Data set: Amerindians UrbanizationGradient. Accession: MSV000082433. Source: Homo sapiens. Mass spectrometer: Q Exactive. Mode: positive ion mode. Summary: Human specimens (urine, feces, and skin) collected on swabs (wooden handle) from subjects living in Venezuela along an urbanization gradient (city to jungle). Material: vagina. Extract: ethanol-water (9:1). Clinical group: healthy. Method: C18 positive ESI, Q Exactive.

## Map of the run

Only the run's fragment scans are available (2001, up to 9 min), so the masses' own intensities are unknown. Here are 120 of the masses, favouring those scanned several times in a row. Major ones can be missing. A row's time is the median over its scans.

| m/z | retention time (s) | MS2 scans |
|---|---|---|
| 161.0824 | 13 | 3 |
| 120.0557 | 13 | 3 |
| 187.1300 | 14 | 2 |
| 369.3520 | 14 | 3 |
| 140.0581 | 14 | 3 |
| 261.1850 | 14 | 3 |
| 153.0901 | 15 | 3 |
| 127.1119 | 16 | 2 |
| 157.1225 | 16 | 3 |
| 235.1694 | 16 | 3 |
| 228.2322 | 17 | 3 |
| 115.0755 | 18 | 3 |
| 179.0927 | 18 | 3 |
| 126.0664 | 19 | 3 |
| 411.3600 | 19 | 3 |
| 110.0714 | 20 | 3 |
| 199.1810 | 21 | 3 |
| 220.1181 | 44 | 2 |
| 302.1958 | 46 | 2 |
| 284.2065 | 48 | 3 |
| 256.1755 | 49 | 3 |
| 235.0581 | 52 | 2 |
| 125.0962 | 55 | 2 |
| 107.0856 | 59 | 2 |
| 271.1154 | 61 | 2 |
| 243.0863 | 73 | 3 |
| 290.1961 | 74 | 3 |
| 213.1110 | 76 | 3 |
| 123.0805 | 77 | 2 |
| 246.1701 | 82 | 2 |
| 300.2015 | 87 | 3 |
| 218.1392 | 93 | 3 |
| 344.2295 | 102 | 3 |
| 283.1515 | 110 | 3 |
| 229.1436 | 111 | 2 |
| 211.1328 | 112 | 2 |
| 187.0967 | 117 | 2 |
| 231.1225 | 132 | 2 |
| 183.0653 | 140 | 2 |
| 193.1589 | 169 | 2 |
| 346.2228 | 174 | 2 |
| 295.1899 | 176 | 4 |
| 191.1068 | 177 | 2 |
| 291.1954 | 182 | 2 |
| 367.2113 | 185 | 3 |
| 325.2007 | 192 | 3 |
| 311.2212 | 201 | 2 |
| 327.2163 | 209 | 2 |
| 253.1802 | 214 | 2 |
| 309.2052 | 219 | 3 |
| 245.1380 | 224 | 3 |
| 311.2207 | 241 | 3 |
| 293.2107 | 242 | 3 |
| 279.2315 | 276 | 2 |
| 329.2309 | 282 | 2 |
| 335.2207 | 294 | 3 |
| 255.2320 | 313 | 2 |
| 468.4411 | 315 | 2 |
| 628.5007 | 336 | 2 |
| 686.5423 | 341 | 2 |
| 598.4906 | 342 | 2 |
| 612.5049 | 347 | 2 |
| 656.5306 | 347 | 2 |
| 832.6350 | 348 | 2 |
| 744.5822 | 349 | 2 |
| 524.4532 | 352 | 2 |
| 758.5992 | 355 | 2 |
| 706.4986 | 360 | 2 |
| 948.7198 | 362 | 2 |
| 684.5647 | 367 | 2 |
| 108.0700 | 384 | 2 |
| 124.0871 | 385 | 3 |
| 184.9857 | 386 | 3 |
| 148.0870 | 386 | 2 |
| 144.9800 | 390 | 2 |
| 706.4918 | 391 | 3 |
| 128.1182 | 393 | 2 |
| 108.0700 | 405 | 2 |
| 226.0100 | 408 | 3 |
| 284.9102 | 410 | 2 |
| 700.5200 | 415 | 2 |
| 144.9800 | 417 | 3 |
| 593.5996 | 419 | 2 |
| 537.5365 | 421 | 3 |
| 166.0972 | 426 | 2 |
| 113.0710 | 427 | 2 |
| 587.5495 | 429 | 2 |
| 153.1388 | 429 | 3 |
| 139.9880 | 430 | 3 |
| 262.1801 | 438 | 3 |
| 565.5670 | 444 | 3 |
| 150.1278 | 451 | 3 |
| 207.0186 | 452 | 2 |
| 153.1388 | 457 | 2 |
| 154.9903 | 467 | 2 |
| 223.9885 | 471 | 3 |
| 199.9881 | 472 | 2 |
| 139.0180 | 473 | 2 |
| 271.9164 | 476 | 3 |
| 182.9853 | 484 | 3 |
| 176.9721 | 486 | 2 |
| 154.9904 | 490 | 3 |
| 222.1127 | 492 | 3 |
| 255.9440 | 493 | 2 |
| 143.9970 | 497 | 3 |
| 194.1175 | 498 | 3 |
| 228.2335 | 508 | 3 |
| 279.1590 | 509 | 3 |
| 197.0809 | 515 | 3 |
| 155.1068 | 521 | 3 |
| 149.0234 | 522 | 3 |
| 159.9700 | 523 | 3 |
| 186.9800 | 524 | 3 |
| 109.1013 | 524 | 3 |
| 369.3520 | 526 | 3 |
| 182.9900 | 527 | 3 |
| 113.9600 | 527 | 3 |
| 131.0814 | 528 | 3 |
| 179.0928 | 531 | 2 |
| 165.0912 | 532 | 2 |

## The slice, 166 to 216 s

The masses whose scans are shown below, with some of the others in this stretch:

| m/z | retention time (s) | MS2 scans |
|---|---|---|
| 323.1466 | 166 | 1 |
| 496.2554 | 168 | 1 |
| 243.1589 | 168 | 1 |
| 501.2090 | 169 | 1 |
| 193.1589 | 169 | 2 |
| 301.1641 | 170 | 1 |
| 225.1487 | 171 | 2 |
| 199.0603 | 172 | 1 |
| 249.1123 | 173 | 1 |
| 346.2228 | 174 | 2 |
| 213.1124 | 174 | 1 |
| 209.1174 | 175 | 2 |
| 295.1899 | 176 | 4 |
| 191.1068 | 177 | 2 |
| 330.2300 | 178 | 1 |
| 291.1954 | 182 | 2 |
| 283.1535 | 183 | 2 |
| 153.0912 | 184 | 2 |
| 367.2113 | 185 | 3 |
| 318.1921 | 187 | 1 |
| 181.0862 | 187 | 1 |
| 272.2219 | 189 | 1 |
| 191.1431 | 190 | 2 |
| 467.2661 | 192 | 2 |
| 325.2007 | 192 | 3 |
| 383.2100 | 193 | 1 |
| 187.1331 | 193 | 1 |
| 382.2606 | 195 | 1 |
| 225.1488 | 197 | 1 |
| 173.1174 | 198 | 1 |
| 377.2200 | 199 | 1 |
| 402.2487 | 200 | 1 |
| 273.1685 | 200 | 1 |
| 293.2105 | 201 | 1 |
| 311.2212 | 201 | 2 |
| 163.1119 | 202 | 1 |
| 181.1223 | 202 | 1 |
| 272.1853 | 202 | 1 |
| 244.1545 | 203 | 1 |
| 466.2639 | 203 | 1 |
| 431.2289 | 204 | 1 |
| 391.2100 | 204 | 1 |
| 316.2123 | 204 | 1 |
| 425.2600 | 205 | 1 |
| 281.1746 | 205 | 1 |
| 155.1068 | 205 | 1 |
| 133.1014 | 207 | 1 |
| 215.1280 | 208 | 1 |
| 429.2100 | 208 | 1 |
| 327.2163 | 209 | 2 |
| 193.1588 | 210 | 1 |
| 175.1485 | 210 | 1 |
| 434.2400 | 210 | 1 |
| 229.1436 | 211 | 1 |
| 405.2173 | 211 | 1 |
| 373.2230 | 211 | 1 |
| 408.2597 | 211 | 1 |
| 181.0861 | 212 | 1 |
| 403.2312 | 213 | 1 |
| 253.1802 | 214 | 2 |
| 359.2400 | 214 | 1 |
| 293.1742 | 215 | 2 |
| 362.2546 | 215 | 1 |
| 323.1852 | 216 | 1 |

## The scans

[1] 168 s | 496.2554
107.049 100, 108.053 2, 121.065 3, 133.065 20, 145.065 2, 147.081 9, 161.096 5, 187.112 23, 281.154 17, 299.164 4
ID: [M+NH4]+ of C25H34O9; a weak lead is OCC1OC(OC(CCc2ccc(O)cc2)CC(O)CCc2ccc(O)cc2)C(O)C(O)C1O or something close to it. (p = 0.52).
Annotated peaks:
- 107.049 C7H7O+
- 133.065 C9H9O+
- 147.081 C10H11O+
- 161.096 C11H13O+
- 187.112 C13H15O+

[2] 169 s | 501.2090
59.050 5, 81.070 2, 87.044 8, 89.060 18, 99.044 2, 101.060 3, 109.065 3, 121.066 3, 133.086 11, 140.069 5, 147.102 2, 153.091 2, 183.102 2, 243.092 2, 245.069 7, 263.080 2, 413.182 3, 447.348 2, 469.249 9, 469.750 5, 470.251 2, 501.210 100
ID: Comes out with scan 1, and the two masses fit one molecule, C25H34O9, as [M+NH4]+ there and [M+Na]+ here. So this ion is probably C25H34NaO9+.
Annotated peaks:
- 59.050 C3H7O+
- 81.070 C6H9+
- 87.044 C4H7O2+
- 89.060 C4H9O2+
- 99.044 C5H7O2+
- 101.060 C5H9O2+
- 109.065 C7H9O+
- 121.066 C8H9O+
- 133.086 C6H13O3+
- 147.102 C7H15O3+
- 153.091 C9H13O2+
- 183.102 C10H15O3+
- 413.182 C20H29O9+ loss of C5H5Na
- 501.210 C25H34NaO9+ precursor

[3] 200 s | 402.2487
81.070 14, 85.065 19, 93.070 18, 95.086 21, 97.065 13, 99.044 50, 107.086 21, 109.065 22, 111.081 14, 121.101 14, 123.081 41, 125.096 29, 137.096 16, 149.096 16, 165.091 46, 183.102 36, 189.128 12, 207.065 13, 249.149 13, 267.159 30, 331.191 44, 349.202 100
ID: Likely formula C20H32O7 ([M+NH4]+, ion C20H36NO7+). (p = 0.97).
Annotated peaks:
- 81.070 C6H9+
- 85.065 C5H9O+
- 93.070 C7H9+
- 95.086 C7H11+
- 97.065 C6H9O+
- 99.044 C5H7O2+
- 107.086 C8H11+
- 109.065 C7H9O+
- 111.081 C7H11O+
- 137.096 C9H13O+
- 149.096 C10H13O+
- 165.091 C10H13O2+
- 183.102 C10H15O3+
- 189.128 C13H17O+
- 207.065 C11H11O4+
- 267.159 C15H23O4+ loss of C5H13NO3
- 331.191 C20H27O4+
- 349.202 C20H29O5+ loss of 2 H2O + NH3

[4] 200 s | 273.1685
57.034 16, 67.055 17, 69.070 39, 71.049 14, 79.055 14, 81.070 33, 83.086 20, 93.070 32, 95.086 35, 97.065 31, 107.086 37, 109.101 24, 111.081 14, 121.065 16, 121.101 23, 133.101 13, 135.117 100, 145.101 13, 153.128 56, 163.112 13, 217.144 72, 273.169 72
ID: Composition C14H25O5+; not identified further. This ion alone may not settle the call. (p = 0.90).
Annotated peaks:
- 57.034 C3H5O+
- 67.055 C5H7+
- 69.070 C5H9+
- 71.049 C4H7O+
- 79.055 C6H7+ loss of C8H18O5
- 81.070 C6H9+ loss of C8H16O5
- 83.086 C6H11+ loss of C8H14O5
- 93.070 C7H9+ loss of C7H16O5
- 95.086 C7H11+ loss of C7H14O5
- 97.065 C6H9O+ loss of C8H16O4
- 107.086 C8H11+ loss of C6H14O5
- 109.101 C8H13+ loss of C6H12O5
- 111.081 C7H11O+ loss of C7H14O4
- 121.065 C8H9O+
- 133.101 C10H13+
- 135.117 C10H15+ loss of C4H10O5
- 145.101 C11H13+
- 153.128 C10H17O+ loss of C4H8O4
- 163.112 C11H15O+
- 217.144 C11H21O4+ loss of C3H4O
- 273.169 C14H25O5+ precursor

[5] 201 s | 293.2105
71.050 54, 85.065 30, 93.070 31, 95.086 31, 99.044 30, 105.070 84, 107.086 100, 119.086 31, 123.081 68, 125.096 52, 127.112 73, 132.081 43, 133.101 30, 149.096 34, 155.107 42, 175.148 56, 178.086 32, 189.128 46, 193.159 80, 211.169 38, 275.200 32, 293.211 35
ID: Composition C18H29O3+; not identified further. (p = 1.00).
Annotated peaks:
- 71.050 C4H7O+
- 85.065 C5H9O+
- 93.070 C7H9+
- 95.086 C7H11+ loss of C11H18O3
- 99.044 C5H7O2+ loss of C13H22O
- 105.070 C8H9+ loss of C10H20O3
- 107.086 C8H11+ loss of C10H18O3
- 119.086 C9H11+ loss of C9H18O3
- 127.112 C8H15O+ loss of C10H14O2
- 133.101 C10H13+ loss of C8H16O3
- 149.096 C10H13O+ loss of C8H16O2
- 155.107 C9H15O2+ loss of C9H14O
- 175.148 C13H19+ loss of C5H10O3
- 189.128 C13H17O+ loss of C5H12O2
- 193.159 C13H21O+ loss of C5H8O2
- 211.169 C13H23O2+ loss of C5H6O
- 275.200 C18H27O2+ loss of H2O
- 293.211 C18H29O3+ precursor

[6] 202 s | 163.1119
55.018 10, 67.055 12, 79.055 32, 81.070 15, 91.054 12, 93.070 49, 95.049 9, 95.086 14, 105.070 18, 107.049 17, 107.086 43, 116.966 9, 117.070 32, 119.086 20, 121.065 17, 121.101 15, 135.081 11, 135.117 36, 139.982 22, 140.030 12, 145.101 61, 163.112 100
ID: Composition C11H15O+; not identified further. (p = 1.00).
Annotated peaks:
- 55.018 C3H3O+ loss of C8H12
- 67.055 C5H7+ loss of C6H8O
- 79.055 C6H7+ loss of C5H8O
- 81.070 C6H9+ loss of C5H6O
- 91.054 C7H7+ loss of C4H8O
- 93.070 C7H9+ loss of C4H6O
- 95.049 C6H7O+ loss of C5H8
- 95.086 C7H11+ loss of C4H4O
- 105.070 C8H9+ loss of C3H6O
- 107.049 C7H7O+ loss of C4H8
- 107.086 C8H11+ loss of C3H4O
- 117.070 C9H9+ loss of C2H6O
- 119.086 C9H11+ loss of C2H4O
- 121.065 C8H9O+ loss of C3H6
- 135.081 C9H11O+ loss of C2H4
- 135.117 C10H15+ loss of CO
- 145.101 C11H13+ loss of H2O
- 163.112 C11H15O+ precursor

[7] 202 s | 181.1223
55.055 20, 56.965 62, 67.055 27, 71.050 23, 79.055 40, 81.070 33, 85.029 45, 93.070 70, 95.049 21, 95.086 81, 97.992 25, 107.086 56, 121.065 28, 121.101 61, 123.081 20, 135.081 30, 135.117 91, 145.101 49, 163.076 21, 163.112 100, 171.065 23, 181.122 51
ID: Composition C11H17O2+; not identified further. (p = 1.00).
Annotated peaks:
- 55.055 C4H7+ loss of C7H10O2
- 67.055 C5H7+ loss of C6H10O2
- 71.050 C4H7O+ loss of C7H10O
- 79.055 C6H7+ loss of C5H10O2
- 81.070 C6H9+ loss of C5H8O2
- 85.029 C4H5O2+ loss of C7H12
- 93.070 C7H9+ loss of C4H8O2
- 95.049 C6H7O+ loss of C5H10O
- 95.086 C7H11+ loss of C4H6O2
- 107.086 C8H11+ loss of C3H6O2
- 121.065 C8H9O+ loss of C3H8O
- 135.081 C9H11O+ loss of C2H6O
- 135.117 C10H15+ loss of CH2O2
- 145.101 C11H13+ loss of 2 H2O
- 163.112 C11H15O+ loss of H2O
- 181.122 C11H17O2+ precursor

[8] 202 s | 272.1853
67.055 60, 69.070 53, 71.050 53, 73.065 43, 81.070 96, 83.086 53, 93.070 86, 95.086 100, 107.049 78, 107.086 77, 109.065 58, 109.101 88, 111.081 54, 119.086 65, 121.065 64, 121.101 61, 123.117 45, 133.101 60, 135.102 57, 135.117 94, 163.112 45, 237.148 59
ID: Composition C14H26NO4+; not identified further. (p = 0.99).
Annotated peaks:
- 67.055 C5H7+
- 69.070 C5H9+
- 71.050 C4H7O+
- 73.065 C4H9O+ loss of C10H17NO3
- 81.070 C6H9+ loss of C8H17NO4
- 83.086 C6H11+ loss of C8H15NO4
- 93.070 C7H9+ loss of C7H17NO4
- 95.086 C7H11+ loss of C7H15NO4
- 107.049 C7H7O+
- 107.086 C8H11+ loss of C6H15NO4
- 109.065 C7H9O+ loss of C7H17NO3
- 109.101 C8H13+ loss of C6H13NO4
- 111.081 C7H11O+ loss of C7H15NO3
- 119.086 C9H11+
- 121.065 C8H9O+
- 123.117 C9H15+ loss of C5H11NO4
- 133.101 C10H13+
- 135.102 C6H15O3+ loss of C8H11NO
- 135.117 C10H15+ loss of C4H11NO4
- 163.112 C11H15O+
- 237.148 C14H21O3+ loss of H2O + NH3

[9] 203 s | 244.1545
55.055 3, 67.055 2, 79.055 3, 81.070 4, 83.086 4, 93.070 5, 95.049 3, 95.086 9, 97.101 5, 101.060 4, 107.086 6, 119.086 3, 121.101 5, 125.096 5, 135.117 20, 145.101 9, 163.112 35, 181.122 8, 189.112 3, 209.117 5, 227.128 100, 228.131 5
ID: Composition C12H22NO4+; not identified further. (p = 1.00).
Annotated peaks:
- 81.070 C6H9+ loss of C6H13NO4
- 93.070 C7H9+ loss of C5H13NO4
- 95.086 C7H11+ loss of C5H11NO4
- 97.101 C7H13+ loss of C5H9NO4
- 107.086 C8H11+ loss of C4H11NO4
- 135.117 C10H15+ loss of C2H7NO4
- 145.101 C11H13+
- 163.112 C11H15O+
- 181.122 C11H17O2+ loss of CH5NO2
- 209.117 C12H17O3+ loss of H2O + NH3
- 227.128 C12H19O4+ loss of NH3

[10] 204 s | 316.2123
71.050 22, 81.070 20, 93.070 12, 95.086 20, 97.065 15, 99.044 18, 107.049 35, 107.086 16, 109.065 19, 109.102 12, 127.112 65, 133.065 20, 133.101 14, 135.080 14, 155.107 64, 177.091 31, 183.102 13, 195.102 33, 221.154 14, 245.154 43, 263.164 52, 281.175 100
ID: Likely formula C16H26O5 ([M+NH4]+, ion C16H30NO5+). (p = 1.00).
Annotated peaks:
- 71.050 C4H7O+
- 81.070 C6H9+
- 93.070 C7H9+
- 95.086 C7H11+
- 97.065 C6H9O+
- 99.044 C5H7O2+
- 107.049 C7H7O+
- 107.086 C8H11+
- 109.065 C7H9O+
- 109.102 C8H13+
- 127.112 C8H15O+ loss of C8H15NO4
- 133.065 C9H9O+
- 133.101 C10H13+
- 135.080 C9H11O+
- 155.107 C9H15O2+ loss of C7H15NO3
- 183.102 C10H15O3+ loss of C6H15NO2
- 221.154 C14H21O2+
- 245.154 C16H21O2+
- 263.164 C16H23O3+ loss of 2 H2O + NH3
- 281.175 C16H25O4+ loss of H2O + NH3

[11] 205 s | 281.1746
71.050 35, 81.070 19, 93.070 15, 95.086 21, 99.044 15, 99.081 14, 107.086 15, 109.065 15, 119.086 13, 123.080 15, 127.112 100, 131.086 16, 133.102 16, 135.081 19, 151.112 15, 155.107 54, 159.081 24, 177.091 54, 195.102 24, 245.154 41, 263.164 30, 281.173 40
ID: Appears at about the same time as scan 10, and the two masses fit one molecule, C16H26O5, as [M+NH4]+ there and [M+H-H2O]+ here. So this ion is probably C16H25O4+.
Annotated peaks:
- 71.050 C4H7O+
- 81.070 C6H9+
- 93.070 C7H9+ loss of C9H16O4
- 95.086 C7H11+ loss of C9H14O4
- 99.044 C5H7O2+ loss of C11H18O2
- 99.081 C6H11O+ loss of C10H14O3
- 107.086 C8H11+ loss of C8H14O4
- 109.065 C7H9O+ loss of C9H16O3
- 119.086 C9H11+ loss of C7H14O4
- 127.112 C8H15O+ loss of C8H10O3
- 131.086 C10H11+ loss of C6H14O4
- 133.102 C10H13+ loss of C6H12O4
- 135.081 C9H11O+ loss of C7H14O3
- 151.112 C10H15O+ loss of C6H10O3
- 155.107 C9H15O2+ loss of C7H10O2
- 177.091 C11H13O2+ loss of C5H12O2
- 195.102 C11H15O3+ loss of C5H10O
- 245.154 C16H21O2+ loss of 2 H2O
- 263.164 C16H23O3+ loss of H2O
- 281.173 C16H25O4+ precursor

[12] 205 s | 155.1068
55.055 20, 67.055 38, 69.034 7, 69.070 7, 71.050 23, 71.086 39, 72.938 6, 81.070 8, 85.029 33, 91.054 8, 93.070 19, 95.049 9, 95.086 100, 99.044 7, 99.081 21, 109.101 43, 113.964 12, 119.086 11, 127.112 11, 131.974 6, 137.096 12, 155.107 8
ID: Composition C9H15O2+; not identified further. (p = 1.00).
Annotated peaks:
- 55.055 C4H7+ loss of C5H8O2
- 67.055 C5H7+ loss of C4H8O2
- 69.034 C4H5O+ loss of C5H10O
- 69.070 C5H9+ loss of C4H6O2
- 71.050 C4H7O+ loss of C5H8O
- 71.086 C5H11+ loss of C4H4O2
- 81.070 C6H9+ loss of C3H6O2
- 85.029 C4H5O2+ loss of C5H10
- 91.054 C7H7+
- 93.070 C7H9+ loss of C2H6O2
- 95.049 C6H7O+ loss of C3H8O
- 95.086 C7H11+ loss of C2H4O2
- 99.044 C5H7O2+ loss of C4H8
- 99.081 C6H11O+ loss of C3H4O
- 109.101 C8H13+ loss of CH2O2
- 119.086 C9H11+ loss of 2 H2O
- 127.112 C8H15O+ loss of CO
- 137.096 C9H13O+ loss of H2O
- 155.107 C9H15O2+ precursor

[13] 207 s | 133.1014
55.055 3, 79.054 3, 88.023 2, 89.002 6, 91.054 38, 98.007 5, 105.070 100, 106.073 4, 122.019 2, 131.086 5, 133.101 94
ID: Composition C10H13+; not identified further. (p = 1.00).
Annotated peaks:
- 91.054 C7H7+ loss of C3H6
- 105.070 C8H9+ loss of C2H4
- 133.101 C10H13+ precursor

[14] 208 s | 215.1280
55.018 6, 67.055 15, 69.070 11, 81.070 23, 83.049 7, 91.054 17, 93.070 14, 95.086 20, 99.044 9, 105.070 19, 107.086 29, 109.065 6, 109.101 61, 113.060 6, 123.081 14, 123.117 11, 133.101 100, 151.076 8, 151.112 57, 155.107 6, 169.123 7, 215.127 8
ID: Composition C11H19O4+; not identified further. (p = 1.00).
Annotated peaks:
- 55.018 C3H3O+ loss of C8H16O3
- 67.055 C5H7+ loss of C6H12O4
- 69.070 C5H9+ loss of C6H10O4
- 81.070 C6H9+ loss of C5H10O4
- 83.049 C5H7O+ loss of C6H12O3
- 91.054 C7H7+
- 93.070 C7H9+ loss of C4H10O4
- 95.086 C7H11+ loss of C4H8O4
- 99.044 C5H7O2+ loss of C6H12O2
- 105.070 C8H9+
- 107.086 C8H11+ loss of C3H8O4
- 109.065 C7H9O+ loss of C4H10O3
- 109.101 C8H13+ loss of C3H6O4
- 113.060 C6H9O2+ loss of C5H10O2
- 123.117 C9H15+ loss of C2H4O4
- 133.101 C10H13+
- 151.076 C9H11O2+
- 151.112 C10H15O+ loss of CH2O2 + H2O
- 155.107 C9H15O2+ loss of C2H4O2
- 169.123 C10H17O2+ loss of CH2O2
- 215.127 C11H19O4+ precursor

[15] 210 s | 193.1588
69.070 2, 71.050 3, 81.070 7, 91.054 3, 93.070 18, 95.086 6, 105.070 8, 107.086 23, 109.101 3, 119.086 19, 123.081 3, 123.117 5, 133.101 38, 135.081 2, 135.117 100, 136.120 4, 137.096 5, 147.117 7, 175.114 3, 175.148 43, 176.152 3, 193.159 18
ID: Composition C13H21O+; not identified further. (p = 1.00).
Annotated peaks:
- 81.070 C6H9+ loss of C7H12O
- 93.070 C7H9+ loss of C6H12O
- 95.086 C7H11+ loss of C6H10O
- 105.070 C8H9+ loss of C5H12O
- 107.086 C8H11+ loss of C5H10O
- 119.086 C9H11+ loss of C4H10O
- 123.117 C9H15+ loss of C4H6O
- 133.101 C10H13+ loss of C3H8O
- 135.117 C10H15+ loss of C3H6O
- 137.096 C9H13O+ loss of C4H8
- 147.117 C11H15+ loss of C2H6O
- 175.148 C13H19+ loss of H2O
- 193.159 C13H21O+ precursor

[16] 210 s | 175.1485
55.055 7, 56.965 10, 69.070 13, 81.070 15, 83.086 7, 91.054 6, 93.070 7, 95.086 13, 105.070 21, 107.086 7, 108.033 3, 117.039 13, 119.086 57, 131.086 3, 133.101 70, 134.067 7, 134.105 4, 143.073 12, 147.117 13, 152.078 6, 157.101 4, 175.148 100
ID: Composition C13H19+; not identified further. (p = 1.00).
Annotated peaks:
- 55.055 C4H7+ loss of C9H12
- 69.070 C5H9+ loss of C8H10
- 81.070 C6H9+ loss of C7H10
- 83.086 C6H11+ loss of C7H8
- 91.054 C7H7+ loss of C6H12
- 93.070 C7H9+ loss of C6H10
- 95.086 C7H11+ loss of C6H8
- 105.070 C8H9+ loss of C5H10
- 107.086 C8H11+ loss of C5H8
- 119.086 C9H11+ loss of C4H8
- 131.086 C10H11+ loss of C3H8
- 133.101 C10H13+ loss of C3H6
- 147.117 C11H15+ loss of C2H4
- 175.148 C13H19+ precursor

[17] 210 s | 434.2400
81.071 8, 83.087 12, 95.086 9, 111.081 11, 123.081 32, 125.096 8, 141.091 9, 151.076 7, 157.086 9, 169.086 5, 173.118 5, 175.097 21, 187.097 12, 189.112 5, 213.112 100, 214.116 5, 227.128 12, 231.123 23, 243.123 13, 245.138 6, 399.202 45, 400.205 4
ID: Likely formula C20H32O9 ([M+NH4]+, ion C20H36NO9+). (p = 0.99).
Annotated peaks:
- 95.086 C7H11+
- 111.081 C7H11O+
- 141.091 C8H13O2+
- 151.076 C9H11O2+
- 157.086 C8H13O3+
- 169.086 C9H13O3+
- 173.118 C9H17O3+
- 175.097 C8H15O4+
- 187.097 C9H15O4+
- 189.112 C9H17O4+
- 213.112 C11H17O4+
- 227.128 C12H19O4+
- 231.123 C11H19O5+
- 243.123 C12H19O5+ loss of C8H17NO4
- 245.138 C12H21O5+ loss of C8H15NO4
- 399.202 C20H31O8+ loss of H2O + NH3

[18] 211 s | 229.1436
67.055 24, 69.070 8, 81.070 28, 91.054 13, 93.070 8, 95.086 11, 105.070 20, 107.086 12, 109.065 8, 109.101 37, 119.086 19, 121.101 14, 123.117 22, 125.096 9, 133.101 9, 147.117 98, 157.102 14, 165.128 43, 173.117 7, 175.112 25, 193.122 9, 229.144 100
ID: Level 3: C12H20O4 | [M+H]+ | FA 12:2;O2 or isomer. The places of the oxygens and of any double bond are not determined.
Annotated peaks:
- 67.055 C5H7+ loss of C7H14O4
- 69.070 C5H9+ loss of C7H12O4
- 81.070 C6H9+ loss of C6H12O4
- 91.054 C7H7+
- 93.070 C7H9+ loss of C5H12O4
- 95.086 C7H11+ loss of C5H10O4
- 105.070 C8H9+
- 107.086 C8H11+ loss of C4H10O4
- 109.065 C7H9O+ loss of C5H12O3
- 109.101 C8H13+ loss of C4H8O4
- 119.086 C9H11+
- 123.117 C9H15+ loss of C3H6O4
- 133.101 C10H13+
- 147.117 C11H15+
- 157.102 C12H13+
- 165.128 C11H17O+ loss of CH2O2 + H2O
- 175.112 C12H15O+ loss of 3 H2O
- 193.122 C12H17O2+ loss of 2 H2O
- 229.144 C12H21O4+ precursor

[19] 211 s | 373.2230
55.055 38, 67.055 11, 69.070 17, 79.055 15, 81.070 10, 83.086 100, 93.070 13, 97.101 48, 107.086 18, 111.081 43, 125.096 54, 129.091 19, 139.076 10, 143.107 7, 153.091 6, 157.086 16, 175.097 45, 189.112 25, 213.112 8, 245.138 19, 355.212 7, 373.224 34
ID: Tentative composition C19H33O7+. (p = 0.88).
Annotated peaks:
- 55.055 C4H7+
- 67.055 C5H7+
- 69.070 C5H9+
- 79.055 C6H7+
- 81.070 C6H9+
- 83.086 C6H11+
- 93.070 C7H9+
- 97.101 C7H13+
- 107.086 C8H11+
- 111.081 C7H11O+
- 129.091 C7H13O2+
- 139.076 C8H11O2+
- 143.107 C8H15O2+
- 153.091 C9H13O2+
- 157.086 C8H13O3+
- 175.097 C8H15O4+ loss of C11H18O3
- 189.112 C9H17O4+ loss of C10H16O3
- 213.112 C11H17O4+ loss of C8H16O3
- 245.138 C12H21O5+ loss of C7H12O2
- 355.212 C19H31O6+ loss of H2O
- 373.224 C19H33O7+ precursor

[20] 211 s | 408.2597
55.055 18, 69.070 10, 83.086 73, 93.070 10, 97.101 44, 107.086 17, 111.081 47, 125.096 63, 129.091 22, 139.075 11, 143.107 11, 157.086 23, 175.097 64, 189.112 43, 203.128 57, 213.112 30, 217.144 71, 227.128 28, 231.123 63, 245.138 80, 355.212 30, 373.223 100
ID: Likely formula C19H34O8 ([M+NH4]+, ion C19H38NO8+). (p = 0.99).
Annotated peaks:
- 55.055 C4H7+
- 69.070 C5H9+
- 83.086 C6H11+
- 93.070 C7H9+
- 97.101 C7H13+
- 107.086 C8H11+
- 111.081 C7H11O+
- 129.091 C7H13O2+
- 139.075 C8H11O2+
- 143.107 C8H15O2+
- 157.086 C8H13O3+
- 175.097 C8H15O4+
- 189.112 C9H17O4+
- 203.128 C10H19O4+
- 213.112 C11H17O4+
- 217.144 C11H21O4+ loss of C8H17NO4
- 231.123 C11H19O5+ loss of C8H19NO3
- 245.138 C12H21O5+ loss of C7H17NO3
- 355.212 C19H31O6+ loss of 2 H2O + NH3
- 373.223 C19H33O7+ loss of H2O + NH3

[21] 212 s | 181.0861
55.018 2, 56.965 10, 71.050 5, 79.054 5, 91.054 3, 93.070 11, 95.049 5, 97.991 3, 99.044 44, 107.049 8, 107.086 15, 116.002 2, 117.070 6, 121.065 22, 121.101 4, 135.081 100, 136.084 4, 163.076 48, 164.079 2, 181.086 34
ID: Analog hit: Phloroglucinol | Oc1cc(O)cc(O)c1 | [M+H]+ | delta +54.0470 | +C4H6. (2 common, 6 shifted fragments) Ion C10H13O3+, neutral C10H12O3. Treat the relationship as a lead only.
Annotated peaks:
- 71.050 C4H7O+ loss of C6H6O2
- 99.044 C5H7O2+ loss of C5H6O
- 107.086 C8H11+ loss of C2H2O3
- 121.065 C8H9O+ loss of C2H4O2
- 135.081 C9H11O+ loss of CH2O2
- 163.076 C10H11O2+ loss of H2O
- 181.086 C10H13O3+ precursor

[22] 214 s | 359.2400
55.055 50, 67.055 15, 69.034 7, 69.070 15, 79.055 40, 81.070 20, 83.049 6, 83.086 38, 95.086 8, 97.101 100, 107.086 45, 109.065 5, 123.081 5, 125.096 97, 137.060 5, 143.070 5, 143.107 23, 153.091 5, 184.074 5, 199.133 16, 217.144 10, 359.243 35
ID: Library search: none. No formula scored well. Small ions: 143.107 C8H15O2+, 143.070 C7H11O3+, 107.086 C8H11+, 97.101 C7H13+, 95.086 C7H11+, 83.086 C6H11+, 83.049 C5H7O+, 81.070 C6H9+, 79.055 C6H7+, 69.070 C5H9+, 69.034 C4H5O+, 67.055 C5H7+, 55.055 C4H7+.

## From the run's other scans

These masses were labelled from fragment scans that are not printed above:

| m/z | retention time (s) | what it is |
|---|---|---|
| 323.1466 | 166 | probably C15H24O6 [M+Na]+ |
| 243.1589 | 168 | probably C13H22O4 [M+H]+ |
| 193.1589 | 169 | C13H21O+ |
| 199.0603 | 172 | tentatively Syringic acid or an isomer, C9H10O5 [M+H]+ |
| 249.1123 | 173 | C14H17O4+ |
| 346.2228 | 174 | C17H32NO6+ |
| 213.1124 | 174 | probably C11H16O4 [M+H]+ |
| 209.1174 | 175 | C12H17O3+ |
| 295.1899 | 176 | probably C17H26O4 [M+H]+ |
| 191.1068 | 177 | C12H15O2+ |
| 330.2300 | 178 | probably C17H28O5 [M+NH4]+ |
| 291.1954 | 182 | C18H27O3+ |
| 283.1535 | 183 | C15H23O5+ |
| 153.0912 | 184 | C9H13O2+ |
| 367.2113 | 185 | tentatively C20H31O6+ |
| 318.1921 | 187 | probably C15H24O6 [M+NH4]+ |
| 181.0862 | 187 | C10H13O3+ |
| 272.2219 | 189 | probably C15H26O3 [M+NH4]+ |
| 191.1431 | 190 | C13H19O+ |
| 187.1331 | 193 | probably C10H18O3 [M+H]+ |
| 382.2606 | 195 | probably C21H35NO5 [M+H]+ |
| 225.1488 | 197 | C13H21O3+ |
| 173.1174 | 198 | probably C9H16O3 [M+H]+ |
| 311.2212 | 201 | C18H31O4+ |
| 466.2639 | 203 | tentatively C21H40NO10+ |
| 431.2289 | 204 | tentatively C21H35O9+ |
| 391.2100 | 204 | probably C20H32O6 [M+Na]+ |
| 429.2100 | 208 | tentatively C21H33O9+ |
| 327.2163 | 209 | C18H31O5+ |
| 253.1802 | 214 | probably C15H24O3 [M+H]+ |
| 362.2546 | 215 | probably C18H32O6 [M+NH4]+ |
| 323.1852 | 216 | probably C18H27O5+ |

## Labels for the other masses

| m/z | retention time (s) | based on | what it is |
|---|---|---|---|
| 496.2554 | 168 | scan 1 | tentatively OCC1OC(OC(CCc2ccc(O)cc2)CC(O)CCc2ccc(O)cc2)C(O)C(O)C1O or an isomer, C25H34O9 [M+NH4]+ |
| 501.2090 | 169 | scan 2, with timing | probably [M+Na]+ of the molecule that gives 496.2554 (C25H34O9) |
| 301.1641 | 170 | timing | probably [M+H]+ of the molecule that gives 323.1466 (C15H24O6) |
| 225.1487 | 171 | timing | probably [M+H-H2O]+ of the molecule that gives 243.1589 (C13H22O4) |
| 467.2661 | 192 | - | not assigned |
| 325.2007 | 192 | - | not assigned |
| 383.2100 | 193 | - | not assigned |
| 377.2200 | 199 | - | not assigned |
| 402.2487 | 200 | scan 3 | probably C20H32O7 [M+NH4]+ |
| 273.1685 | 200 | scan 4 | probably C14H25O5+ |
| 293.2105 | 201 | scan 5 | C18H29O3+ |
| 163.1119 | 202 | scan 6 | C11H15O+ |
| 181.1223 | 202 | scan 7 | C11H17O2+ |
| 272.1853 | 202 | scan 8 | C14H26NO4+ |
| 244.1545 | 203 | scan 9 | C12H22NO4+ |
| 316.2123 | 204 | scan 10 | probably C16H26O5 [M+NH4]+ |
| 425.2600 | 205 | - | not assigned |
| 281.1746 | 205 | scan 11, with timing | probably [M+H-H2O]+ of the molecule that gives 316.2123 (C16H26O5) |
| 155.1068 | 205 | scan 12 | C9H15O2+ |
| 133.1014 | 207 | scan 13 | C10H13+ |
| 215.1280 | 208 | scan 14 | C11H19O4+ |
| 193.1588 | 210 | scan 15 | C13H21O+ |
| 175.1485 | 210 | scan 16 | C13H19+ |
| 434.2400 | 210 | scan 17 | probably C20H32O9 [M+NH4]+ |
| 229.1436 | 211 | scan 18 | tentatively FA 12:2;O2 or an isomer, C12H20O4 [M+H]+ |
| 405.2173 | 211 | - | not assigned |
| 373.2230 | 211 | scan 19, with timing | probably [M+H-H2O]+ of the molecule that gives 408.2597 (C19H34O8) |
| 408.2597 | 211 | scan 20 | probably C19H34O8 [M+NH4]+ |
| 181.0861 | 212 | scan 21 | probably C10H12O3 [M+H]+ |
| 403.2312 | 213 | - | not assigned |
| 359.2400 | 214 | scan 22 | not assigned |
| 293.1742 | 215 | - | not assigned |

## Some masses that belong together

- At 166 s, 2 masses probably come from one molecule, C15H24O6: 323.1466 [M+Na]+ and 301.1641 [M+H]+.
- At 168 s, 2 masses probably come from one molecule, tentatively OCC1OC(OC(CCc2ccc(O)cc2)CC(O)CCc2ccc(O)cc2)C(O)C(O)C1O or an isomer (C25H34O9): 496.2554 [M+NH4]+ and 501.2090 [M+Na]+.
- At 168 s, 2 masses probably come from one molecule, C13H22O4: 243.1589 [M+H]+ and 225.1487 [M+H-H2O]+.
- At 204 s, 2 masses probably come from one molecule, C16H26O5: 316.2123 [M+NH4]+ and 281.1746 [M+H-H2O]+.
- At 211 s, 2 masses probably come from one molecule, C19H34O8: 408.2597 [M+NH4]+ and 373.2230 [M+H-H2O]+.